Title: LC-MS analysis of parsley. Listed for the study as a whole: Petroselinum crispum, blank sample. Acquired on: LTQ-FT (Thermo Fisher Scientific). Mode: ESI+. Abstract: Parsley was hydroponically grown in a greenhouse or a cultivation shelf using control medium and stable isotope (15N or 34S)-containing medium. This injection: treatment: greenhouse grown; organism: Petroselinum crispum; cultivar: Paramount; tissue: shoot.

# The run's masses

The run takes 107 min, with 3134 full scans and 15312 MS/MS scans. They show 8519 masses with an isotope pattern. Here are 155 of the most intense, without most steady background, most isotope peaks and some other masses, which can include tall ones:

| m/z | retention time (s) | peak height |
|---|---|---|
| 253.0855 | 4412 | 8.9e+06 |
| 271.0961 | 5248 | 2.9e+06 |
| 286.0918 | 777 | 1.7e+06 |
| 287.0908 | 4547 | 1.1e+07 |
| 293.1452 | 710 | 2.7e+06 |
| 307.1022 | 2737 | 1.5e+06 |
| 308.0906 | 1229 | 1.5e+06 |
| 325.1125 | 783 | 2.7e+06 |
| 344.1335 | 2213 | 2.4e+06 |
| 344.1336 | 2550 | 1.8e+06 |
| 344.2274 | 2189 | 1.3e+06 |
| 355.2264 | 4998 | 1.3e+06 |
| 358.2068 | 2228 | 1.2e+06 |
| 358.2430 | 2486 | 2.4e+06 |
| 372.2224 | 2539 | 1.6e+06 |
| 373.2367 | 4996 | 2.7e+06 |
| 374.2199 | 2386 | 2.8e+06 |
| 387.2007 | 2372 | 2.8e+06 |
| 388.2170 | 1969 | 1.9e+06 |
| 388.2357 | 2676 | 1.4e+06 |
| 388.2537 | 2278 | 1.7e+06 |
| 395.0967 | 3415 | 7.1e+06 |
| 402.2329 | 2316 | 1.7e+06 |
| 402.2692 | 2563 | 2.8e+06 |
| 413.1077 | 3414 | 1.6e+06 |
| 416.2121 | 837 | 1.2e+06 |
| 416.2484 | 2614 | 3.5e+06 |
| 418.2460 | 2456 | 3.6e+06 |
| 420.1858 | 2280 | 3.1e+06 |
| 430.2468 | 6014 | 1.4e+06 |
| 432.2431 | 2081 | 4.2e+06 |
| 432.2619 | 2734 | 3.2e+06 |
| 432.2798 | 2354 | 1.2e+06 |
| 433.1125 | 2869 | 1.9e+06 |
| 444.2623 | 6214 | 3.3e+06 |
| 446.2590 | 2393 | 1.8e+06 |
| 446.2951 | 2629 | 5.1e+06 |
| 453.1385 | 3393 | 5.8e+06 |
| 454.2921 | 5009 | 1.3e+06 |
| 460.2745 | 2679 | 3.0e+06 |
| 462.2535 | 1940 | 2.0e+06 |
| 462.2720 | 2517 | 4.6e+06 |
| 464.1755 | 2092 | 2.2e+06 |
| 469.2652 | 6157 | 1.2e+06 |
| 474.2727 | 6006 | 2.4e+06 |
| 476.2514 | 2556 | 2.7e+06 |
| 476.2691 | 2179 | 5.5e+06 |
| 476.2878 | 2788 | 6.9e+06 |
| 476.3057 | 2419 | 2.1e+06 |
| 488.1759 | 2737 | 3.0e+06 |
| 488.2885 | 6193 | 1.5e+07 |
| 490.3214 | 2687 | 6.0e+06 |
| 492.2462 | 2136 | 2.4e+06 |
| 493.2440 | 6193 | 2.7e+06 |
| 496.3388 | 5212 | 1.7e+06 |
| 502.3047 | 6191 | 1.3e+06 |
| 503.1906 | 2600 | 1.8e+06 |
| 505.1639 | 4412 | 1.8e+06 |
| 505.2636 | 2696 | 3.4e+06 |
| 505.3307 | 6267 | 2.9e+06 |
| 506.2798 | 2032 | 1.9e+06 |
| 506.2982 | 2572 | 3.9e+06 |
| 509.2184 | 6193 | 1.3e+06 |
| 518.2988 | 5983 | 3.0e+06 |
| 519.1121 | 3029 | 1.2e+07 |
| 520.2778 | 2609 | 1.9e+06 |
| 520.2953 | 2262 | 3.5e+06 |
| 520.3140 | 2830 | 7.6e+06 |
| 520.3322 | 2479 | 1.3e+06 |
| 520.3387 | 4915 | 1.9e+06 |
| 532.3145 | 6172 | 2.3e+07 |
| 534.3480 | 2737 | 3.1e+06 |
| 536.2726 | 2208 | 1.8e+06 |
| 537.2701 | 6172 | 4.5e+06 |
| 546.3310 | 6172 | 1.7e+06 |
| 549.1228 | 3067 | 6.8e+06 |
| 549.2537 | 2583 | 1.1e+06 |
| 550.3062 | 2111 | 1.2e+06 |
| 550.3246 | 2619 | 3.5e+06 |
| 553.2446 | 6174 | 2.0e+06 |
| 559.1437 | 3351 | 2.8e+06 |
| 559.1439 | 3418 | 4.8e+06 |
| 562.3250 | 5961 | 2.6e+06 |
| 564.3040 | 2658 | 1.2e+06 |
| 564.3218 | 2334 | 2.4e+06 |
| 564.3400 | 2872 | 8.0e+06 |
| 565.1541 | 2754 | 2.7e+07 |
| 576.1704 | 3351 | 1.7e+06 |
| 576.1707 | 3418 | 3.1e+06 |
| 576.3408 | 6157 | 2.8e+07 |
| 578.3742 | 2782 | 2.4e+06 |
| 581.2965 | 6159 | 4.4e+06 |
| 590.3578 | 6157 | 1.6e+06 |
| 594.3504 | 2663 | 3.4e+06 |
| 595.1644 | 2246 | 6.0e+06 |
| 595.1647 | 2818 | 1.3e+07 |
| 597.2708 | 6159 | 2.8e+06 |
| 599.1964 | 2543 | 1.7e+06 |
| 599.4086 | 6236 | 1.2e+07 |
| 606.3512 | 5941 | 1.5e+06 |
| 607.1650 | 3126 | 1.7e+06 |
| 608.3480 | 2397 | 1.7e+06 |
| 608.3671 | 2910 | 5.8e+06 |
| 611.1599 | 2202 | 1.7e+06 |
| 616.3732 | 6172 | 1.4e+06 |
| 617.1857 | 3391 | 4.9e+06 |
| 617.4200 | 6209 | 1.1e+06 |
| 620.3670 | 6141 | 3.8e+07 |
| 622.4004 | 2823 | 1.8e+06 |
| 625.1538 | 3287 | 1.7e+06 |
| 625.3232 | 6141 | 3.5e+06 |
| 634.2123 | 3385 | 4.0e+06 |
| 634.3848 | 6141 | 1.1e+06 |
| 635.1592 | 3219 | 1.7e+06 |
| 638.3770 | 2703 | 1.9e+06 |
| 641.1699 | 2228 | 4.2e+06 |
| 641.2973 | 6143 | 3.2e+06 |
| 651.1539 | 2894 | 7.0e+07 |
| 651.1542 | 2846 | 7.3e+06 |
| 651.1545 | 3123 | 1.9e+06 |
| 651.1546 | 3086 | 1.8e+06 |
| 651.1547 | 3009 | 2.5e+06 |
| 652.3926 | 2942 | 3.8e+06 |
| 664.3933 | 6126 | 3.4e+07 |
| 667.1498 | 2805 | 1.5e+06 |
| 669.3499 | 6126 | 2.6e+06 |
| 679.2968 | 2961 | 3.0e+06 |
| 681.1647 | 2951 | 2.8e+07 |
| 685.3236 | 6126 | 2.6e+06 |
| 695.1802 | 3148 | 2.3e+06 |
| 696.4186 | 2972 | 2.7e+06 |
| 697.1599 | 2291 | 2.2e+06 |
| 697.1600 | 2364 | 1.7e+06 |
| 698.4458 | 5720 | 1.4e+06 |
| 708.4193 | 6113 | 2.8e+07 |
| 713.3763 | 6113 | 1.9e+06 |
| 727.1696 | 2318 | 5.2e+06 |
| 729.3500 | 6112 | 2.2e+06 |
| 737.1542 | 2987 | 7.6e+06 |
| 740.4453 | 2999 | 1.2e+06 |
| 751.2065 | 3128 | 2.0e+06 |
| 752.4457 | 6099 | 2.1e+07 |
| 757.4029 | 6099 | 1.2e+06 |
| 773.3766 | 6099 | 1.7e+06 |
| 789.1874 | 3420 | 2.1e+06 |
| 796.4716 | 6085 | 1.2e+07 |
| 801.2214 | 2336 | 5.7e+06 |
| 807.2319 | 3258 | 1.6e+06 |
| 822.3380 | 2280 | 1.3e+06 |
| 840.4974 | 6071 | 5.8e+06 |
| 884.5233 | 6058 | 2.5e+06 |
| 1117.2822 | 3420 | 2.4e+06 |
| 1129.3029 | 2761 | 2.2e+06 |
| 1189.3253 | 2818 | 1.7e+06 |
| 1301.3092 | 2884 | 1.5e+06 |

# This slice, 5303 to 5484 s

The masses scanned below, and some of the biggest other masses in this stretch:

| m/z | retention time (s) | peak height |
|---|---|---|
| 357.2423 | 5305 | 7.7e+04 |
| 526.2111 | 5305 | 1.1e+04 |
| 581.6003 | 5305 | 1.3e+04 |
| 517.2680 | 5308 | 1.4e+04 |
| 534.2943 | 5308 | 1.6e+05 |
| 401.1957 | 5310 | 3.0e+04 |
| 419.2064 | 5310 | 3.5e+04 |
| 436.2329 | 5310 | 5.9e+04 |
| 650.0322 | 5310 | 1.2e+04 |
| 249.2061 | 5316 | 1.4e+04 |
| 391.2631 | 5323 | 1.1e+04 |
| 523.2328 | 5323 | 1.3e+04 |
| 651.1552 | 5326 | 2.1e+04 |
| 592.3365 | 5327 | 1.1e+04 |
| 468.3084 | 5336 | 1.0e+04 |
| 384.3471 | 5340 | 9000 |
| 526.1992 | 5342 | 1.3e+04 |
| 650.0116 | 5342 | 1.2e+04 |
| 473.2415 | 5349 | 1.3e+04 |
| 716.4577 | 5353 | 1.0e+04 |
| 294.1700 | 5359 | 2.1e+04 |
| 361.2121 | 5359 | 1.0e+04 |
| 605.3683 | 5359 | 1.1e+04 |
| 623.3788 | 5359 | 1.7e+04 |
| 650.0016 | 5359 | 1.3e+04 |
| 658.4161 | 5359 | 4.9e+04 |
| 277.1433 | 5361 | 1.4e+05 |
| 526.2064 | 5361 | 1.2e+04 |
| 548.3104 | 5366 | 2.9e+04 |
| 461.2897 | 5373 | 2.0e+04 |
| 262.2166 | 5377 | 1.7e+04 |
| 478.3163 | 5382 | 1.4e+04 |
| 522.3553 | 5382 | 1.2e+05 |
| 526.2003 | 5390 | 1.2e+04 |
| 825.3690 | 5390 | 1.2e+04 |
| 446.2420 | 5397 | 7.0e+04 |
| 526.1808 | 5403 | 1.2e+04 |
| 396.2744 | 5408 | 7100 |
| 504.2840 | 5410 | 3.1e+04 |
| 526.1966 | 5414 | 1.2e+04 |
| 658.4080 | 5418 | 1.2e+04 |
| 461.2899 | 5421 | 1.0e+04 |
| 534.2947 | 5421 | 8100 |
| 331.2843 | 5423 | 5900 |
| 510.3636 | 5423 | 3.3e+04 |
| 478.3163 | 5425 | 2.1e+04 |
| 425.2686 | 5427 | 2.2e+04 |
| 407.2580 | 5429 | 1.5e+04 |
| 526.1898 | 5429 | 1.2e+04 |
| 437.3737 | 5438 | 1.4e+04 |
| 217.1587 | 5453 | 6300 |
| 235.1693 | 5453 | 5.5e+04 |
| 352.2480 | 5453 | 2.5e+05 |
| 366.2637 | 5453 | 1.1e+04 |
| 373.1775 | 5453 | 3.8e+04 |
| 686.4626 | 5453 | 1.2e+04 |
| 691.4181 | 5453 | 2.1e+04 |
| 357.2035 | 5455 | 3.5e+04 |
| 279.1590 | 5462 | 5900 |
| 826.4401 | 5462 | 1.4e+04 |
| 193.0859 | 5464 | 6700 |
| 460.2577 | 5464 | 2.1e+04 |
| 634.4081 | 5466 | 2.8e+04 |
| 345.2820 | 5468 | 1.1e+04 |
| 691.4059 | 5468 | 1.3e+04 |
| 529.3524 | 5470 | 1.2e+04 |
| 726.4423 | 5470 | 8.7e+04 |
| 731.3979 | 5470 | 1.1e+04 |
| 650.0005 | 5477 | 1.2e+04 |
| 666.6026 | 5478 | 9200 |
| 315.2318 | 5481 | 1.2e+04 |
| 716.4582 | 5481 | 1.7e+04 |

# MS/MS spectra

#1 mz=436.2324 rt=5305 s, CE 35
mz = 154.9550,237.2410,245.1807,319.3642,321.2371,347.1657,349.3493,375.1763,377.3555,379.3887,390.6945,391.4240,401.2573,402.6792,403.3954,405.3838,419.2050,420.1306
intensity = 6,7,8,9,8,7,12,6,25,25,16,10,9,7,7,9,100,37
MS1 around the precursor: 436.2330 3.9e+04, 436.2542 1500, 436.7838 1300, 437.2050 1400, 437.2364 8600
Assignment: Best ion formula, uncertain: C23H34NO7+. Much of the strong signal is not assigned to this ion.

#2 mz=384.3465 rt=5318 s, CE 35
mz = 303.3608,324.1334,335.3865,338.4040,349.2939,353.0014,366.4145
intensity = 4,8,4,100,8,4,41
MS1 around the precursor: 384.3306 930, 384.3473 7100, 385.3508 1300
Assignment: Best ion formula, uncertain: C23H46NO3+. Much of the strong signal is not assigned to this ion.

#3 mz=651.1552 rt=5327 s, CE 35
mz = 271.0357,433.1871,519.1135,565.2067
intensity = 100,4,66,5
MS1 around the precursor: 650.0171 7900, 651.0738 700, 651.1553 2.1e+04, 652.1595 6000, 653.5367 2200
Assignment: Mass differences fit C5H8O4 to 519.1135. Tentative formulas, best first: C21H37N2O17P2+ 0.15.

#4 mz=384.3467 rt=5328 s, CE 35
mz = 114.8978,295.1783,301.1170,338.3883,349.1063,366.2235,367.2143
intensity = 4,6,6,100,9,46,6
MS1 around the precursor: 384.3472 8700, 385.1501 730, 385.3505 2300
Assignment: Best ion formula, uncertain: C23H46NO3+. Much of the strong signal is not assigned to this ion.

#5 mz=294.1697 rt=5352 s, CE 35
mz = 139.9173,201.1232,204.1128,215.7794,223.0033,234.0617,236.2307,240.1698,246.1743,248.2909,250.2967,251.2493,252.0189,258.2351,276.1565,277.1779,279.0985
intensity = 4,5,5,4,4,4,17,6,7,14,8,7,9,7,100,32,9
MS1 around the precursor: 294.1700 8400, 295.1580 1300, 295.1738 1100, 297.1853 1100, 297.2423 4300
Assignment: Best ion formula, uncertain: C16H24NO4+.

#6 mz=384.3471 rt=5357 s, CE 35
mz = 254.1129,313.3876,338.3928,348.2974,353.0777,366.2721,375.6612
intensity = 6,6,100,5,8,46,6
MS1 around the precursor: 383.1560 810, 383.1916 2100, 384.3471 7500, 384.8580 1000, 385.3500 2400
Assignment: Best ion formula, uncertain: C23H46NO3+. Much of the strong signal is not assigned to this ion.

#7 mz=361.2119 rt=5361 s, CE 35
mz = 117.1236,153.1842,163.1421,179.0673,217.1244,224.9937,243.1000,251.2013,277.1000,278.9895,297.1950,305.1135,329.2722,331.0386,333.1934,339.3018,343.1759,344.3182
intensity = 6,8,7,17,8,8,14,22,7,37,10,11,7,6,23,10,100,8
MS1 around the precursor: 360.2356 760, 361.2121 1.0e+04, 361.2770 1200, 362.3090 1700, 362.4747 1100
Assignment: Best ion formula, uncertain: C20H29N2O4+.

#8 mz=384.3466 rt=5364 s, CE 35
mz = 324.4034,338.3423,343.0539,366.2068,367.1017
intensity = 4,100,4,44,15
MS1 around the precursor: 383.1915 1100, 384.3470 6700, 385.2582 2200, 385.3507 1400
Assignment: Composition C23H46NO3+; not identified further. Confidence 0.93.
Assigned peaks: 338.3423 C22H44NO+

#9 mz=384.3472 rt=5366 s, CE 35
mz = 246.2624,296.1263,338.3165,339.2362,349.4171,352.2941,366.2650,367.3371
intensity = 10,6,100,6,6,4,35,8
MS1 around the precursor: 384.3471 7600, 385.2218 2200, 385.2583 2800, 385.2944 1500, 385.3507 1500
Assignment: Best ion formula, uncertain: C23H46NO3+. Confidence 0.85.

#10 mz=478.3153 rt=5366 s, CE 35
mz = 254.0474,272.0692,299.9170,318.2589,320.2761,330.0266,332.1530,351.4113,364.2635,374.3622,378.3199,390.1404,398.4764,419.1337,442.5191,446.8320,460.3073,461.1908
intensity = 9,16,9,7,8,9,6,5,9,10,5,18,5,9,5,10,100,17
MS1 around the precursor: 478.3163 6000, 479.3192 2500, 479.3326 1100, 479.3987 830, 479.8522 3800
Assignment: Best ion formula, uncertain: C27H44NO6+. Confidence 0.59.
Assigned peaks: 364.2635 C25H34NO+; 460.3073 C27H42NO5+
Ranked candidates for C27H43NO6 [M+H]+: Pingbeimine C, CC1CCC2N(C1)CC1C(C(O)CC3(O)C1CC1C3C(O)C(=O)C3CC(O)CCC31C)C2(C)O 13%; other 87%

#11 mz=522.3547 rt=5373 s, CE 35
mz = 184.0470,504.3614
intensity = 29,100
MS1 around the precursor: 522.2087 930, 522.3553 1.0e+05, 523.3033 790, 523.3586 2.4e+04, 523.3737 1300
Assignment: Composition C26H53NO7P+; not identified further. This scan alone may not settle the call. Much of the strong signal is not assigned to this ion.

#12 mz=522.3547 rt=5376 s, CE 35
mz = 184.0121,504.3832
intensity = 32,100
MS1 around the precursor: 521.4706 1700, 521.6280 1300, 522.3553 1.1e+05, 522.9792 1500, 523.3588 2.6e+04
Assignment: Composition C26H53NO7P+; not identified further. This scan alone may not settle the call. Much of the strong signal is not assigned to this ion.

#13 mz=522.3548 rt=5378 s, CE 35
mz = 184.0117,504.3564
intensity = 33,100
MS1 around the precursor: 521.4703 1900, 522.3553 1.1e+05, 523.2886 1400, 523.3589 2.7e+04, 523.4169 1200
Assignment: Composition C26H53NO7P+; not identified further. This scan alone may not settle the call. Much of the strong signal is not assigned to this ion.

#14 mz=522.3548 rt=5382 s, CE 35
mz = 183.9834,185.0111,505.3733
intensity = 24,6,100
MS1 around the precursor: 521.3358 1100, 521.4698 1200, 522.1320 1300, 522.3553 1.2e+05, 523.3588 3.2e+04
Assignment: Composition C26H53NO7P+; not identified further. This scan alone may not settle the call. Much of the strong signal is not assigned to this ion.

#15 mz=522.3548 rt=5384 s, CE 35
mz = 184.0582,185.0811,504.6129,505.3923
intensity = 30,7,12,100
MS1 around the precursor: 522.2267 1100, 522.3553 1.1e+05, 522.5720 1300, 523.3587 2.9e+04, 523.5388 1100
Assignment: Composition C26H53NO7P+; not identified further. This scan alone may not settle the call. Much of the strong signal is not assigned to this ion.

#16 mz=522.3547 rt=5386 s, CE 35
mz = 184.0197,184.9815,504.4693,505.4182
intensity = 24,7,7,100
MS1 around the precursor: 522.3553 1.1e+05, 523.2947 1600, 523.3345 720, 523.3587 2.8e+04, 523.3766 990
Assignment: Composition C26H53NO7P+; not identified further. This scan alone may not settle the call. Much of the strong signal is not assigned to this ion.

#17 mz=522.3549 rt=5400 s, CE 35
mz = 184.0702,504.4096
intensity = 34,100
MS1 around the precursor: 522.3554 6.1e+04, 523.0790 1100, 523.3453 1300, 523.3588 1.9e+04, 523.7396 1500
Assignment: Best ion formula, uncertain: C26H53NO7P+. Much of the strong signal is not assigned to this ion.

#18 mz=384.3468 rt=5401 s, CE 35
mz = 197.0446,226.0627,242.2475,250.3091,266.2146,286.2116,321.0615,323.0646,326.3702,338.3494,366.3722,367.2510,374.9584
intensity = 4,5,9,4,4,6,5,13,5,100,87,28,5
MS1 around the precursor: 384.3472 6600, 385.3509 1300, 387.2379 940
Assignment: Best ion formula, uncertain: C23H46NO3+. Much of the strong signal is not assigned to this ion.

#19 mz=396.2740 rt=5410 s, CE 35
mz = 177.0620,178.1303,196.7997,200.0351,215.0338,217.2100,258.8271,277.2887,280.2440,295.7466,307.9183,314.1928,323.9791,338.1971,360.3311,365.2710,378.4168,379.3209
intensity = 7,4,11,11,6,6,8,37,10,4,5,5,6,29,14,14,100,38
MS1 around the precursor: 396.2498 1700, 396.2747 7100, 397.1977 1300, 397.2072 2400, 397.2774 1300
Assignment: Best ion formula, uncertain: C22H38NO5+. Much of the strong signal is not assigned to this ion.

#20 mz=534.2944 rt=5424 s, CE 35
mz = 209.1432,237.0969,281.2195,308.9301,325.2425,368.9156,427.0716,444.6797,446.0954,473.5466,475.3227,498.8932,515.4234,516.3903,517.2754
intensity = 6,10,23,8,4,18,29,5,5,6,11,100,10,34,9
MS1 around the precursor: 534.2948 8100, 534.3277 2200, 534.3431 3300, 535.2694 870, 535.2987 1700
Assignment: Best ion formula, uncertain: C24H50KNO7P+. Another ion of the same compound would help confirm this. Much of the strong signal is not assigned to this ion.

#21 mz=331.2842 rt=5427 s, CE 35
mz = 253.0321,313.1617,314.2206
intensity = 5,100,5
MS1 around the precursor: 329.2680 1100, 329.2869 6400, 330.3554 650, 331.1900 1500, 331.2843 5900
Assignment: Best ion formula, uncertain: C19H39O4+. This scan alone may not settle the call. Much of the strong signal is not assigned to this ion.

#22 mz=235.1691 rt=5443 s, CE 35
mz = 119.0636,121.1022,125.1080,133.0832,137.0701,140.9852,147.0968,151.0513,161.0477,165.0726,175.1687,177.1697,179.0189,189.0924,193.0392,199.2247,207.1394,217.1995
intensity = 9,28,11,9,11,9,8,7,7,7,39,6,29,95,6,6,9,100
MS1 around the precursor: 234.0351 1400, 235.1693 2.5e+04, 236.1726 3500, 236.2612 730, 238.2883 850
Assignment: Best ion formula, uncertain: C15H23O2+. This scan alone may not settle the call. Much of the strong signal is not assigned to this ion.

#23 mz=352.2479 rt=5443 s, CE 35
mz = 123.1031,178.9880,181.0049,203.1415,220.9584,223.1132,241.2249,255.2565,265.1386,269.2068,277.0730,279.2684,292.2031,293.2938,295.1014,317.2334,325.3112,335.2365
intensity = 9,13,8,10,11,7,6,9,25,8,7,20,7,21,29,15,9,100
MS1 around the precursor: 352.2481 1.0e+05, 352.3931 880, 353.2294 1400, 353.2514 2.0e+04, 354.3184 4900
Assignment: Best ion formula, uncertain: C20H34NO4+. Much of the strong signal is not assigned to this ion.

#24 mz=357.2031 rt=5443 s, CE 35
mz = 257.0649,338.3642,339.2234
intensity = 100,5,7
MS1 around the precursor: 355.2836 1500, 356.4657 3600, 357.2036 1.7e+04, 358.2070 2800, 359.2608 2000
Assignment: Comes out with scan 23, and the two masses fit one molecule, C20H30O4, as [M+NH4]+ there and [M+Na]+ here. So this ion is probably C20H30NaO4+.

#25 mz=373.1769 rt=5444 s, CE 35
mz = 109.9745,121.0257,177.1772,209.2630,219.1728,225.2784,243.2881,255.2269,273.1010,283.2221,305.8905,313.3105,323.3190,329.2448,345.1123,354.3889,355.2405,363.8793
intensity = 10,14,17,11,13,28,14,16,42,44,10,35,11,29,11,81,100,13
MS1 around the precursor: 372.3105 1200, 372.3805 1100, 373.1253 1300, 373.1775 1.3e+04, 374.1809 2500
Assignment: Appears at about the same time as scan 23, and the two masses fit one molecule, C20H30O4, as [M+NH4]+ there and [M+K]+ here. That would make the ion C20H30KO4+.

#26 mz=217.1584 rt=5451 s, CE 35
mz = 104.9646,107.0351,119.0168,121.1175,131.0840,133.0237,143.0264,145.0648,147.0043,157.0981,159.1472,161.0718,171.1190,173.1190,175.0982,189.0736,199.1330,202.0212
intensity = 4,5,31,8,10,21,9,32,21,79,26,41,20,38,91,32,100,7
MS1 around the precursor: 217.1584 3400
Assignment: Best ion formula, uncertain: C15H21O+. Another ion of the same compound would help confirm this. Much of the strong signal is not assigned to this ion.

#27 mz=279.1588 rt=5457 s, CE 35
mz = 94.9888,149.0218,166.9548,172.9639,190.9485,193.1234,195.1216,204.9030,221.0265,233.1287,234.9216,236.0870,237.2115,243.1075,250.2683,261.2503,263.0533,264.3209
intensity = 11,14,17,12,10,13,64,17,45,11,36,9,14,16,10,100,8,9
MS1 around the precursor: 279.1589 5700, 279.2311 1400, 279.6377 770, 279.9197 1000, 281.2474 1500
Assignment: Best ion formula, uncertain: C16H23O4+. Much of the strong signal is not assigned to this ion.

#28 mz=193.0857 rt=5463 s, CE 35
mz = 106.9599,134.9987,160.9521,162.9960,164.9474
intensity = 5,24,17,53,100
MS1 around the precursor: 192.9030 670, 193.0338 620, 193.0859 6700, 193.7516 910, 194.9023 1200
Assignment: Best ion formula, uncertain: C11H13O3+. Much of the strong signal is not assigned to this ion.

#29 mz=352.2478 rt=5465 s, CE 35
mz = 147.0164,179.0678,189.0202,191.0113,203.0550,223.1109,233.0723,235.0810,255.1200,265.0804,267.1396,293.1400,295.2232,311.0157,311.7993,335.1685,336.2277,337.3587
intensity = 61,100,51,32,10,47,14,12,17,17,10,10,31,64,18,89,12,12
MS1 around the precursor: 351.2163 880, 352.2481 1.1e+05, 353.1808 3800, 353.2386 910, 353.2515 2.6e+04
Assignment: Best ion formula, uncertain: C20H34NO4+. Much of the strong signal is not assigned to this ion.

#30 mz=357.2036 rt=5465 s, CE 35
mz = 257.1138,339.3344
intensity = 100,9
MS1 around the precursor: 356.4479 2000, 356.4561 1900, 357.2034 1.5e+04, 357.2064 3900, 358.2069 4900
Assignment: This mass peaks at the same time as that of scan 23, and the two masses fit one molecule, C20H30O4, as [M+NH4]+ there and [M+Na]+ here. That would make the ion C20H30NaO4+.
Assigned peaks: 257.1138 C14H18NaO3+

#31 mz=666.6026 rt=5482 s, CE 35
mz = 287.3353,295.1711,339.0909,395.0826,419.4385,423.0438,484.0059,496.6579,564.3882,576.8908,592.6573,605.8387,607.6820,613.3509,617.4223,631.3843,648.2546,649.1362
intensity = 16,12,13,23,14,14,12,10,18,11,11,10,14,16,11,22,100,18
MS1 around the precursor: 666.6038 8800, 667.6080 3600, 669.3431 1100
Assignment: Best ion formula, uncertain: C41H80NO5+. Much of the strong signal is not assigned to this ion.

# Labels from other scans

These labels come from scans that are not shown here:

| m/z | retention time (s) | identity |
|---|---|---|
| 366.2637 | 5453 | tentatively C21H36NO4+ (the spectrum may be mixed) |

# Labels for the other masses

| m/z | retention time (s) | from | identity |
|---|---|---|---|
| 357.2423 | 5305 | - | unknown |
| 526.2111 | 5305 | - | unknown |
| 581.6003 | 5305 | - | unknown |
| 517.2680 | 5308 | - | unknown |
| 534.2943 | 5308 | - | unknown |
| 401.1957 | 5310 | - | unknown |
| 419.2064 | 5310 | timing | probably an in-source fragment of the molecule that gives 436.2329 (tentatively C23H34NO7+) |
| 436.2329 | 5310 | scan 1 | tentatively C23H34NO7+ (the spectrum may be mixed) |
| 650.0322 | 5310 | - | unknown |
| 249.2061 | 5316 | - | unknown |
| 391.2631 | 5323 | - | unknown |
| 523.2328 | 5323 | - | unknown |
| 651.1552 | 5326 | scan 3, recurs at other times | unknown (perhaps background, or a peak's tail) |
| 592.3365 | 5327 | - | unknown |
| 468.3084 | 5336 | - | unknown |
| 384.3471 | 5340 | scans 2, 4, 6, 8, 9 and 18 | tentatively C23H46NO3+ (the spectrum may be mixed) |
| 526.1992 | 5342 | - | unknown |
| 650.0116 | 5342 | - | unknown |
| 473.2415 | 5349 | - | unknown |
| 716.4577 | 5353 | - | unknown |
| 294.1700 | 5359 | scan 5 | tentatively C16H24NO4+ |
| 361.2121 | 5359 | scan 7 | tentatively C20H29N2O4+ |
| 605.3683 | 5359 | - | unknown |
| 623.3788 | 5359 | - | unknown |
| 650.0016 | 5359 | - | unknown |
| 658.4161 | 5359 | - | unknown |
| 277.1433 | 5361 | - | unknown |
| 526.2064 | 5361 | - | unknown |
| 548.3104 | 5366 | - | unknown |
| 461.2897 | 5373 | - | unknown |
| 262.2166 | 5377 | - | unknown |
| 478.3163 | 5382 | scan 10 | tentatively C27H44NO6+ |
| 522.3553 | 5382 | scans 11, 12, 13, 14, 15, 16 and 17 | probably C26H53NO7P+ (the spectrum may be mixed) |
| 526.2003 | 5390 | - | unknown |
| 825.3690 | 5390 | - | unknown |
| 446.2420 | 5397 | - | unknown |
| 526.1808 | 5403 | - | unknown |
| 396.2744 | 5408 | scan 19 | tentatively C22H38NO5+ (the spectrum may be mixed) |
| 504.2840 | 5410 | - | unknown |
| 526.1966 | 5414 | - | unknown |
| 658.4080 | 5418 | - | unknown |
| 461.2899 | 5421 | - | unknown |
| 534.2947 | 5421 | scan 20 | tentatively C24H50KNO7P+ (the spectrum may be mixed) |
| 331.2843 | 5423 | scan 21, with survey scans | probably an isotope peak of 329.2870, and not the ion that its scan alone suggests |
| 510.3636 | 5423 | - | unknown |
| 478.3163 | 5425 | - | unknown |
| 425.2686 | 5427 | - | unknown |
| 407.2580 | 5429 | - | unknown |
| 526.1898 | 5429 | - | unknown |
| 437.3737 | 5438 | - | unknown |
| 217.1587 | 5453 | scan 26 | tentatively C15H21O+ (the spectrum may be mixed) |
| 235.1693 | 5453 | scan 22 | tentatively C15H23O2+ (the spectrum may be mixed) |
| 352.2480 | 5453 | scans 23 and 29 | tentatively C20H34NO4+ (the spectrum may be mixed), which with 357.2035, 373.1775, 691.4181 and 686.4626 fits [M+NH4]+ of C20H30O4 |
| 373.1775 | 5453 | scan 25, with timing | probably [M+K]+ of the molecule that gives 352.2480 (tentatively C20H30O4) |
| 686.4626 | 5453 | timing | probably [2M+NH4]+ of the molecule that gives 352.2480 (tentatively C20H30O4) |
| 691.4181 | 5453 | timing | probably [2M+Na]+ of the molecule that gives 352.2480 (tentatively C20H30O4) |
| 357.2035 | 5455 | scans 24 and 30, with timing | probably [M+Na]+ of the molecule that gives 352.2480 (tentatively C20H30O4) |
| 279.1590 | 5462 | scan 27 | tentatively C16H23O4+ (the spectrum may be mixed) |
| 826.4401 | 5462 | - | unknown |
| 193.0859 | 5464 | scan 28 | tentatively C11H13O3+ (the spectrum may be mixed) |
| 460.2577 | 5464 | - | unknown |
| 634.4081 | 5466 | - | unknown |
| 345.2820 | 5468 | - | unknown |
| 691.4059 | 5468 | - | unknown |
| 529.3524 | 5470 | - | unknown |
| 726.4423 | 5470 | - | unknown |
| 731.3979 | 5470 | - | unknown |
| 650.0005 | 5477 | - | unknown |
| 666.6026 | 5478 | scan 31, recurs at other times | tentatively C41H80NO5+ (the spectrum may be mixed) (perhaps background, or a peak's tail) |
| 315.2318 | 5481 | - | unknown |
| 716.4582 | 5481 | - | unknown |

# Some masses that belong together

- At 5453 s, 5 masses probably come from one molecule, C20H30O4: 352.2480 [M+NH4]+, 357.2035 [M+Na]+, 373.1775 [M+K]+, 691.4181 [2M+Na]+ and 686.4626 [2M+NH4]+.